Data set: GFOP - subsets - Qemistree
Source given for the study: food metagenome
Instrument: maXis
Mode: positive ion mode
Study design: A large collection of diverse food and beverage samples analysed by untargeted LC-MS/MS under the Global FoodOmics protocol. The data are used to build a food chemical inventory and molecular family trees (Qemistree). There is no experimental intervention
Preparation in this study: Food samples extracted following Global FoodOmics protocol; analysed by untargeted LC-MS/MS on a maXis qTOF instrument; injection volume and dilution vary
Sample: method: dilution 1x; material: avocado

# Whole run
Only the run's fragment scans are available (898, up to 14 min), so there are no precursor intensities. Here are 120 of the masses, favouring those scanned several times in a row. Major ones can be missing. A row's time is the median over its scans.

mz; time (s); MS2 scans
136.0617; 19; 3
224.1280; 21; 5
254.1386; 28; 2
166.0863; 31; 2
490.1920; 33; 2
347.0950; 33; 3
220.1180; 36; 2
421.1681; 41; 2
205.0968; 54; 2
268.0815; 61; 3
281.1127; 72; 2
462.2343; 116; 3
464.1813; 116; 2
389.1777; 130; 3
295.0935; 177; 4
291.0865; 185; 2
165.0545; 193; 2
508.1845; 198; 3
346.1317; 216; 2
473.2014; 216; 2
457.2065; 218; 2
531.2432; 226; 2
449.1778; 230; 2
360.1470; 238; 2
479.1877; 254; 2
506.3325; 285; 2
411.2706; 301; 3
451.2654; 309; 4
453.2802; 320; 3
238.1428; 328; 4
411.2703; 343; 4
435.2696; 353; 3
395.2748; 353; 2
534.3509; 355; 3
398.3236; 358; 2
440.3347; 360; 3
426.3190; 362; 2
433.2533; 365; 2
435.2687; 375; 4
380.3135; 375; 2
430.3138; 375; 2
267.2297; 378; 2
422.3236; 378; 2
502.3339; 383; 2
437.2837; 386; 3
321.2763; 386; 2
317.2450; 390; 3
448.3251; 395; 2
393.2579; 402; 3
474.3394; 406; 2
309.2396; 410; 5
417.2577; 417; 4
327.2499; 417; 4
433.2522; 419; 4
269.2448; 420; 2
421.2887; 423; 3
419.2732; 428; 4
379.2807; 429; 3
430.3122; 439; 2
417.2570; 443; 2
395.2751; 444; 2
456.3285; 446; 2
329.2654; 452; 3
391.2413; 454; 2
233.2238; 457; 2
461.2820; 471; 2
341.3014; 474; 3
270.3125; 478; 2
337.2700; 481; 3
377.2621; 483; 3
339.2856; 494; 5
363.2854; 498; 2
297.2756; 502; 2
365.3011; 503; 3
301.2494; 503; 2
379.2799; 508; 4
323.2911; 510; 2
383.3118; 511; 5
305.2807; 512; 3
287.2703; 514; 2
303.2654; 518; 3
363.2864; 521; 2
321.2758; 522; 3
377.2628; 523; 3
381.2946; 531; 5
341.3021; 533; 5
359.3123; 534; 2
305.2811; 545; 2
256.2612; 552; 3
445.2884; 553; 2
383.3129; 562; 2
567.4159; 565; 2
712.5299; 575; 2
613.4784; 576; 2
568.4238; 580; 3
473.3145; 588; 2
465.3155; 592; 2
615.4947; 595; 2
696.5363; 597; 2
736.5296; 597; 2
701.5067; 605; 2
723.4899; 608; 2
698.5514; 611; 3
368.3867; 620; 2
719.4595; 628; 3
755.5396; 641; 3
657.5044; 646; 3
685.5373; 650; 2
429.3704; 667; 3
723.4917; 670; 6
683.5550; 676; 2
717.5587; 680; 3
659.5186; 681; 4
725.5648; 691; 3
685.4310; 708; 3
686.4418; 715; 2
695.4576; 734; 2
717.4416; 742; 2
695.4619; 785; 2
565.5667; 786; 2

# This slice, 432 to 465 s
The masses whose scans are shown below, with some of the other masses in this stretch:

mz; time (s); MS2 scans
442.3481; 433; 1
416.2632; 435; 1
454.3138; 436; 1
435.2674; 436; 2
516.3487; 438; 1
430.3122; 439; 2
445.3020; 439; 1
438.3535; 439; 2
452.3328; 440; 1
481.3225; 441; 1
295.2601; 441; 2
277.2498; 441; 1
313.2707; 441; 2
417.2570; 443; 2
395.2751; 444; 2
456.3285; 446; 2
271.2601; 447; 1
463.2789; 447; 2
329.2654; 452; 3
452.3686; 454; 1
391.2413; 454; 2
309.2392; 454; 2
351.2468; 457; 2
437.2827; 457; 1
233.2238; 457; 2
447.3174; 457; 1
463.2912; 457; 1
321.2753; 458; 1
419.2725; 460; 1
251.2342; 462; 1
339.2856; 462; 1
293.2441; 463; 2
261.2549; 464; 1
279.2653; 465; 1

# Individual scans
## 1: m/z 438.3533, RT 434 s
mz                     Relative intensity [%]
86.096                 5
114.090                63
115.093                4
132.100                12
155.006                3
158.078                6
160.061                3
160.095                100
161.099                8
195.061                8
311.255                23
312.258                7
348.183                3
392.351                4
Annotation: Peaks explained: 392.351 C25H46NO2+, 311.255 C19H35O3+, 160.095 C7H14NO3+, 132.100 C6H14NO2+, 114.090 C6H12NO+, 86.096 C5H12N+. Ion C26H48NO4+, likely [M+H]+ of C26H47NO4; structure open.

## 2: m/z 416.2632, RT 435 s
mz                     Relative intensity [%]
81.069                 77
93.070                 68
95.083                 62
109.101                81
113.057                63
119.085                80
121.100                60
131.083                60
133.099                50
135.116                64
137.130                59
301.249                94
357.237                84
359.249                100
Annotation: No confident match or formula.

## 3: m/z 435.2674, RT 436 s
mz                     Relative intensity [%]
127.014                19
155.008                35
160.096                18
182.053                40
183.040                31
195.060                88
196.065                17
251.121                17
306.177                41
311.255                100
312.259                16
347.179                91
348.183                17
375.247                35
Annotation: Precursor loses C2H4O2 to 375.247. Ion formula probably C23H40NaO6+. A better scan would help confirm this.

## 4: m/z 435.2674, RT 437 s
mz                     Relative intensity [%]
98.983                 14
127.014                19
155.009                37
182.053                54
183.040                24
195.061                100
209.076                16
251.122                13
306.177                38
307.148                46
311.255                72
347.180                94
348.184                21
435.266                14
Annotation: Ion formula probably C23H40NaO6+. A better scan would help confirm this.

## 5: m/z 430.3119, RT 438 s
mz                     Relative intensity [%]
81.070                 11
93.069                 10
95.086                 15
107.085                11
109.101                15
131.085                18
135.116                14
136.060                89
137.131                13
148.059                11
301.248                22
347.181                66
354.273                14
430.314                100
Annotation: Ion formula probably C23H44NO6+. Another ion of the same compound would help confirm this.

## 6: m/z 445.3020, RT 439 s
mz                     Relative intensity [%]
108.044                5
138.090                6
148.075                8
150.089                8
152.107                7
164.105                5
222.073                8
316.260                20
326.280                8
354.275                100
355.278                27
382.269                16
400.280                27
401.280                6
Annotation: Precursor loses CH3NO to 400.280, C5H7NO3 to 316.260.

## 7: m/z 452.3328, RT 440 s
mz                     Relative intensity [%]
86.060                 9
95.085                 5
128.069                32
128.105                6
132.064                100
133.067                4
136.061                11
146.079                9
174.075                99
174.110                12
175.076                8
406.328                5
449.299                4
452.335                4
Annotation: By mass alone: 132.064 C5H10NO3+, 86.060 C4H8NO+.

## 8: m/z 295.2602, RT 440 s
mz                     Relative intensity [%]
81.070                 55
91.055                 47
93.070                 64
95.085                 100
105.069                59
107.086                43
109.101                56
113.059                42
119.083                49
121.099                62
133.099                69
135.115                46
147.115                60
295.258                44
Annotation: Assigned product ions: 95.085 C7H11+, 93.070 C7H9+. Ion formula probably C19H35O2+.

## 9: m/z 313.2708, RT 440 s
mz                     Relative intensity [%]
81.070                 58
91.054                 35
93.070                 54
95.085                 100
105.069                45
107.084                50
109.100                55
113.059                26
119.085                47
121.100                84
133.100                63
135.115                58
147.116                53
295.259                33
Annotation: Precursor loses H2O to 295.259. Ion formula probably C19H37O3+. Another ion of the same compound would help confirm this.

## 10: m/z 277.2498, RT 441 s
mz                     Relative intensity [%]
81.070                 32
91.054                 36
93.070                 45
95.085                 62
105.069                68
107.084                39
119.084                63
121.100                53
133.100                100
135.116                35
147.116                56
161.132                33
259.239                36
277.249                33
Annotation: Assigned product ions: 133.100 C10H13+, 119.084 C9H11+, 105.069 C8H9+, 95.085 C7H11+. Composition C19H33O+; not identified further.

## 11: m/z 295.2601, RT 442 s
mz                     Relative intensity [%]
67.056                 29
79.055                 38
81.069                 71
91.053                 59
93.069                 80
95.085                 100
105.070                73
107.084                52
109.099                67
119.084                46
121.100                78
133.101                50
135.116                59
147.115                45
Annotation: Fragments: 121.100 C9H13+, 105.070 C8H9+, 95.085 C7H11+, 93.069 C7H9+, 91.053 C7H7+, 81.069 C6H9+. Composition C19H35O2+; not identified further.

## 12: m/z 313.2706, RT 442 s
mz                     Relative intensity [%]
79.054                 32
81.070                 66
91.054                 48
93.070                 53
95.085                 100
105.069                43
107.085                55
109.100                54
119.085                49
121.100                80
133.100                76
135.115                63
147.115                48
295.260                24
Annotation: Precursor loses H2O to 295.260. Ion formula probably C19H37O3+. Another ion of the same compound would help confirm this.

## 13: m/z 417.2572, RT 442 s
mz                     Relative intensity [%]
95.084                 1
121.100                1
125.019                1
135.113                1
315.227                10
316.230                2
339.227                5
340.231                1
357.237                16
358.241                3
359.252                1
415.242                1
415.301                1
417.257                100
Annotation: Fragment formulas: 359.252 C21H36NaO3+, 357.237 C21H34NaO3+, 339.227 C21H32NaO2+, 315.227 C19H32NaO2+. Ion C23H38NaO5+, likely [M+Na]+ of C23H38O5; structure open.

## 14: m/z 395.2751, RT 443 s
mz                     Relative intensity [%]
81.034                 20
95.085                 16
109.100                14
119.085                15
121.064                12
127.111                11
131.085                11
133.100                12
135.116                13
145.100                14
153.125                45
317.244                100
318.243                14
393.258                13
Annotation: Elutes with scan 13, and the two masses fit one molecule, C23H38O5, as [M+Na]+ there and [M+H]+ here. So this ion is probably C23H39O5+.

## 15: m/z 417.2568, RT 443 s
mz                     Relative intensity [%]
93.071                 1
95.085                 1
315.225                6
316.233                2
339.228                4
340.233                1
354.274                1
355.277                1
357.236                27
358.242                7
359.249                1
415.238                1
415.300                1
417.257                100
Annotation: Assigned ions: 357.236 C21H34NaO3+, 95.085 C7H11+. Ion C23H38NaO5+, likely [M+Na]+ of C23H38O5; structure open.

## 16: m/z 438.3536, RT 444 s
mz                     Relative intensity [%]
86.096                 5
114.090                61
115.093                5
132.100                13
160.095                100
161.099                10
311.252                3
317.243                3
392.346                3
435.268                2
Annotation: Fragment formulas: 160.095 C7H14NO3+, 114.090 C6H12NO+, 86.096 C5H12N+. Ion C26H48NO4+, likely [M+H]+ of C26H47NO4; structure open.

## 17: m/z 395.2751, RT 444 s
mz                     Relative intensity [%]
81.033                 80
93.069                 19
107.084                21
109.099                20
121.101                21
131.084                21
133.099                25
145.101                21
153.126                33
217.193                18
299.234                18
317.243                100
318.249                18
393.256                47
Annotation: Appears at about the same time as scan 13, and the two masses fit one molecule, C23H38O5, as [M+Na]+ there and [M+H]+ here. So this ion is probably C23H39O5+.

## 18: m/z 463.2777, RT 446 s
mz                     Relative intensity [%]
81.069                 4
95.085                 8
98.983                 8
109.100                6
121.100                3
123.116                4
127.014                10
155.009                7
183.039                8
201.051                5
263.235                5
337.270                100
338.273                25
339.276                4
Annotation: Assigned product ions: 337.270 C21H37O3+, 127.014 C2H8O4P+, 98.983 H4O4P+, 95.085 C7H11+. [M+H]+ of C23H43O7P; a weak lead is CCCCCC=CCC=CCCCCCCCC(=O)OCC(O)COP(=O)(O)OCC or something close to it. Class: Glycerophospholipids.
Chance of each structure for C23H43O7P [M+H]+: CCCCCC=CCC=CCCCCCCCC(=O)OCC(O)COP(=O)(O)OCC (41%); CCCCCC=CCC=CCCCCCCCC(=O)OC(CO)COP(=O)(O)OCC (in silico) (5%); other (54%)

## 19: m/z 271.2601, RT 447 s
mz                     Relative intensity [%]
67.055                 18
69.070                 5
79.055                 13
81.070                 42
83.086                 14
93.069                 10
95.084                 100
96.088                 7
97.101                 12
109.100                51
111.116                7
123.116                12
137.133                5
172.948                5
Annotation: Assigned ions: 109.100 C8H13+, 95.084 C7H11+, 81.070 C6H9+, 67.055 C5H7+. Composition C17H35O2+; not identified further.

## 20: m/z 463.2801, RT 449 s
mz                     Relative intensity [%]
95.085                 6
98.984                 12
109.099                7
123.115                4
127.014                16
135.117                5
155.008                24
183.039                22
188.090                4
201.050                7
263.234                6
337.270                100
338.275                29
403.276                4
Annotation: Fragment formulas: 337.270 C21H37O3+, 201.050 C5H14O6P+, 127.014 C2H8O4P+, 98.984 H4O4P+. [M+H]+ of C23H43O7P; a weak lead is CCCCCC=CCC=CCCCCCCCC(=O)OCC(O)COP(=O)(O)OCC or something close to it. Class: Glycerophospholipids.
Chance of each structure for C23H43O7P [M+H]+: CCCCCC=CCC=CCCCCCCCC(=O)OCC(O)COP(=O)(O)OCC (41%); CCCCCC=CCC=CCCCCCCCC(=O)OC(CO)COP(=O)(O)OCC (in silico) (5%); other (54%)

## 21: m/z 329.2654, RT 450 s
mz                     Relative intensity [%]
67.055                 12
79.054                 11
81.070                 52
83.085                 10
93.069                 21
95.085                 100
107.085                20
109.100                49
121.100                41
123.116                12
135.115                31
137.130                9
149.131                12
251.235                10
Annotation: Fragment formulas: 135.115 C10H15+, 121.100 C9H13+, 109.100 C8H13+, 95.085 C7H11+, 93.069 C7H9+, 81.070 C6H9+. [M+H]+ of C19H36O4; a weak lead is Avocadene 1-acetate, C=CCCCCCCCCCCCC(O)CC(O)COC(C)=O or something close to it.

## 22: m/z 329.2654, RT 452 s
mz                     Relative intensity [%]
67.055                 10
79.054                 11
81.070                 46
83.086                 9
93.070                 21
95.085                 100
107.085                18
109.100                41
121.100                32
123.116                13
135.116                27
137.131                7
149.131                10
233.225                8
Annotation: Assigned ions: 135.116 C10H15+, 121.100 C9H13+, 109.100 C8H13+, 95.085 C7H11+, 93.070 C7H9+, 81.070 C6H9+. [M+H]+ of C19H36O4; a weak lead is Avocadene 1-acetate, C=CCCCCCCCCCCCC(O)CC(O)COC(C)=O or something close to it. Class: Fatty Acyls.

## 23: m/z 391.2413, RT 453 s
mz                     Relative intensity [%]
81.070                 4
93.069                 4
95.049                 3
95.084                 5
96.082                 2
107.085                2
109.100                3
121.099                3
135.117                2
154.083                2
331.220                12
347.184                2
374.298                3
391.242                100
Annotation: Precursor loses C2H4O2 to 331.220. Composition C21H36NaO5+; not identified further. A better scan would help confirm this.

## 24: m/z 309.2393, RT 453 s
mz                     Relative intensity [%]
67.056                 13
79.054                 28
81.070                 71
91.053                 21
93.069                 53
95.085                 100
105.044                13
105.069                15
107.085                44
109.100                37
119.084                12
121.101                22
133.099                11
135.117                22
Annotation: Fragment formulas: 109.100 C8H13+, 107.085 C8H11+, 95.085 C7H11+, 93.069 C7H9+, 81.070 C6H9+, 79.054 C6H7+. Composition C19H33O3+; not identified further.

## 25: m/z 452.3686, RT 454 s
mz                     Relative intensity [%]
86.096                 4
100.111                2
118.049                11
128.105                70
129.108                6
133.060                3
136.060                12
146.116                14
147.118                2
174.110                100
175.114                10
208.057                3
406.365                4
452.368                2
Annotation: By mass alone: 118.049 C4H8NO3+. Ranked ion formulas (unconfirmed): C27H50NO4+, score 0.38.

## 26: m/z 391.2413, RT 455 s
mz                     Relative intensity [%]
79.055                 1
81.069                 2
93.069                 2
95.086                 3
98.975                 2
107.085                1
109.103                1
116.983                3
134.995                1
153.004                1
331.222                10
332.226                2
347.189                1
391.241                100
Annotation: Precursor loses C2H4O2 to 331.222. Composition C21H36NaO5+; not identified further. A better scan would help confirm this.

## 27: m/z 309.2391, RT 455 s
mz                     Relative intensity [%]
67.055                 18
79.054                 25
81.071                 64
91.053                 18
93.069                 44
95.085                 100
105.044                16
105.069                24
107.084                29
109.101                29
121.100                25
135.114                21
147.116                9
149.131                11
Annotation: Fragment formulas: 109.101 C8H13+, 95.085 C7H11+, 93.069 C7H9+, 81.071 C6H9+. Composition C19H33O3+; not identified further.

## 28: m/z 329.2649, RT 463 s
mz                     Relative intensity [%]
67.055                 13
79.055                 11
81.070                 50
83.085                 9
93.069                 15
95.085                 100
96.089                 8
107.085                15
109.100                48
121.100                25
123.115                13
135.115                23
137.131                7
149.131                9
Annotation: Assigned product ions: 135.115 C10H15+, 121.100 C9H13+, 109.100 C8H13+, 107.085 C8H11+, 95.085 C7H11+, 81.070 C6H9+. [M+H]+ of C19H36O4; a weak lead is Avocadene 1-acetate, C=CCCCCCCCCCCCC(O)CC(O)COC(C)=O or something close to it. Class: Fatty Acyls.

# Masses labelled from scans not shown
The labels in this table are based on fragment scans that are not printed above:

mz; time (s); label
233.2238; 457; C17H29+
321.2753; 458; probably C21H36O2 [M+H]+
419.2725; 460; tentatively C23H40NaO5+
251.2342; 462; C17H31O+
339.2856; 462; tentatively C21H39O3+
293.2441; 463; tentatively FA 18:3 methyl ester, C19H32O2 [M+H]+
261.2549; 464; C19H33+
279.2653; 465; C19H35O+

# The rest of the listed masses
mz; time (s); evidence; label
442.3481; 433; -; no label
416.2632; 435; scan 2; no label
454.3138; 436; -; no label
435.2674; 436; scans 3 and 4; tentatively C23H40NaO6+
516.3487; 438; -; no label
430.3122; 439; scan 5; tentatively C23H44NO6+
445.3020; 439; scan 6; no label
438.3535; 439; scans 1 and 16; probably C26H47NO4 [M+H]+
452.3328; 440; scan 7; no label
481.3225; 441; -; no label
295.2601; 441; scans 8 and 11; tentatively C19H35O2+
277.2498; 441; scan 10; C19H33O+
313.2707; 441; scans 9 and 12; tentatively C19H37O3+
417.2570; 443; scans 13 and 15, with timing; probably [M+Na]+ of the molecule that gives 395.2751 (C23H38O5)
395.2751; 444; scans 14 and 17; probably C23H38O5 [M+H]+
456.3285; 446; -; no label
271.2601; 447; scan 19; C17H35O2+
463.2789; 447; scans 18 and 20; tentatively CCCCCC=CCC=CCCCCCCCC(=O)OCC(O)COP(=O)(O)OCC or an isomer, C23H43O7P [M+H]+
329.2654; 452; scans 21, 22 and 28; tentatively Avocadene 1-acetate or an isomer, C19H36O4 [M+H]+
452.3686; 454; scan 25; no label
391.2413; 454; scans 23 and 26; probably C21H36NaO5+
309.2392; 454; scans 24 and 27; C19H33O3+
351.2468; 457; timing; probably [M+Na]+ of the molecule that gives 329.2654 (tentatively Avocadene 1-acetate or an isomer)
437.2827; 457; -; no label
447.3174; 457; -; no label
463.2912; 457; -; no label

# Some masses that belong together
- At 444 s, 2 masses probably come from one molecule, C23H38O5: 395.2751 [M+H]+ and 417.2570 [M+Na]+.
- At 452 s, 2 masses probably come from one molecule, tentatively Avocadene 1-acetate or an isomer (C19H36O4): 329.2654 [M+H]+ and 351.2468 [M+Na]+.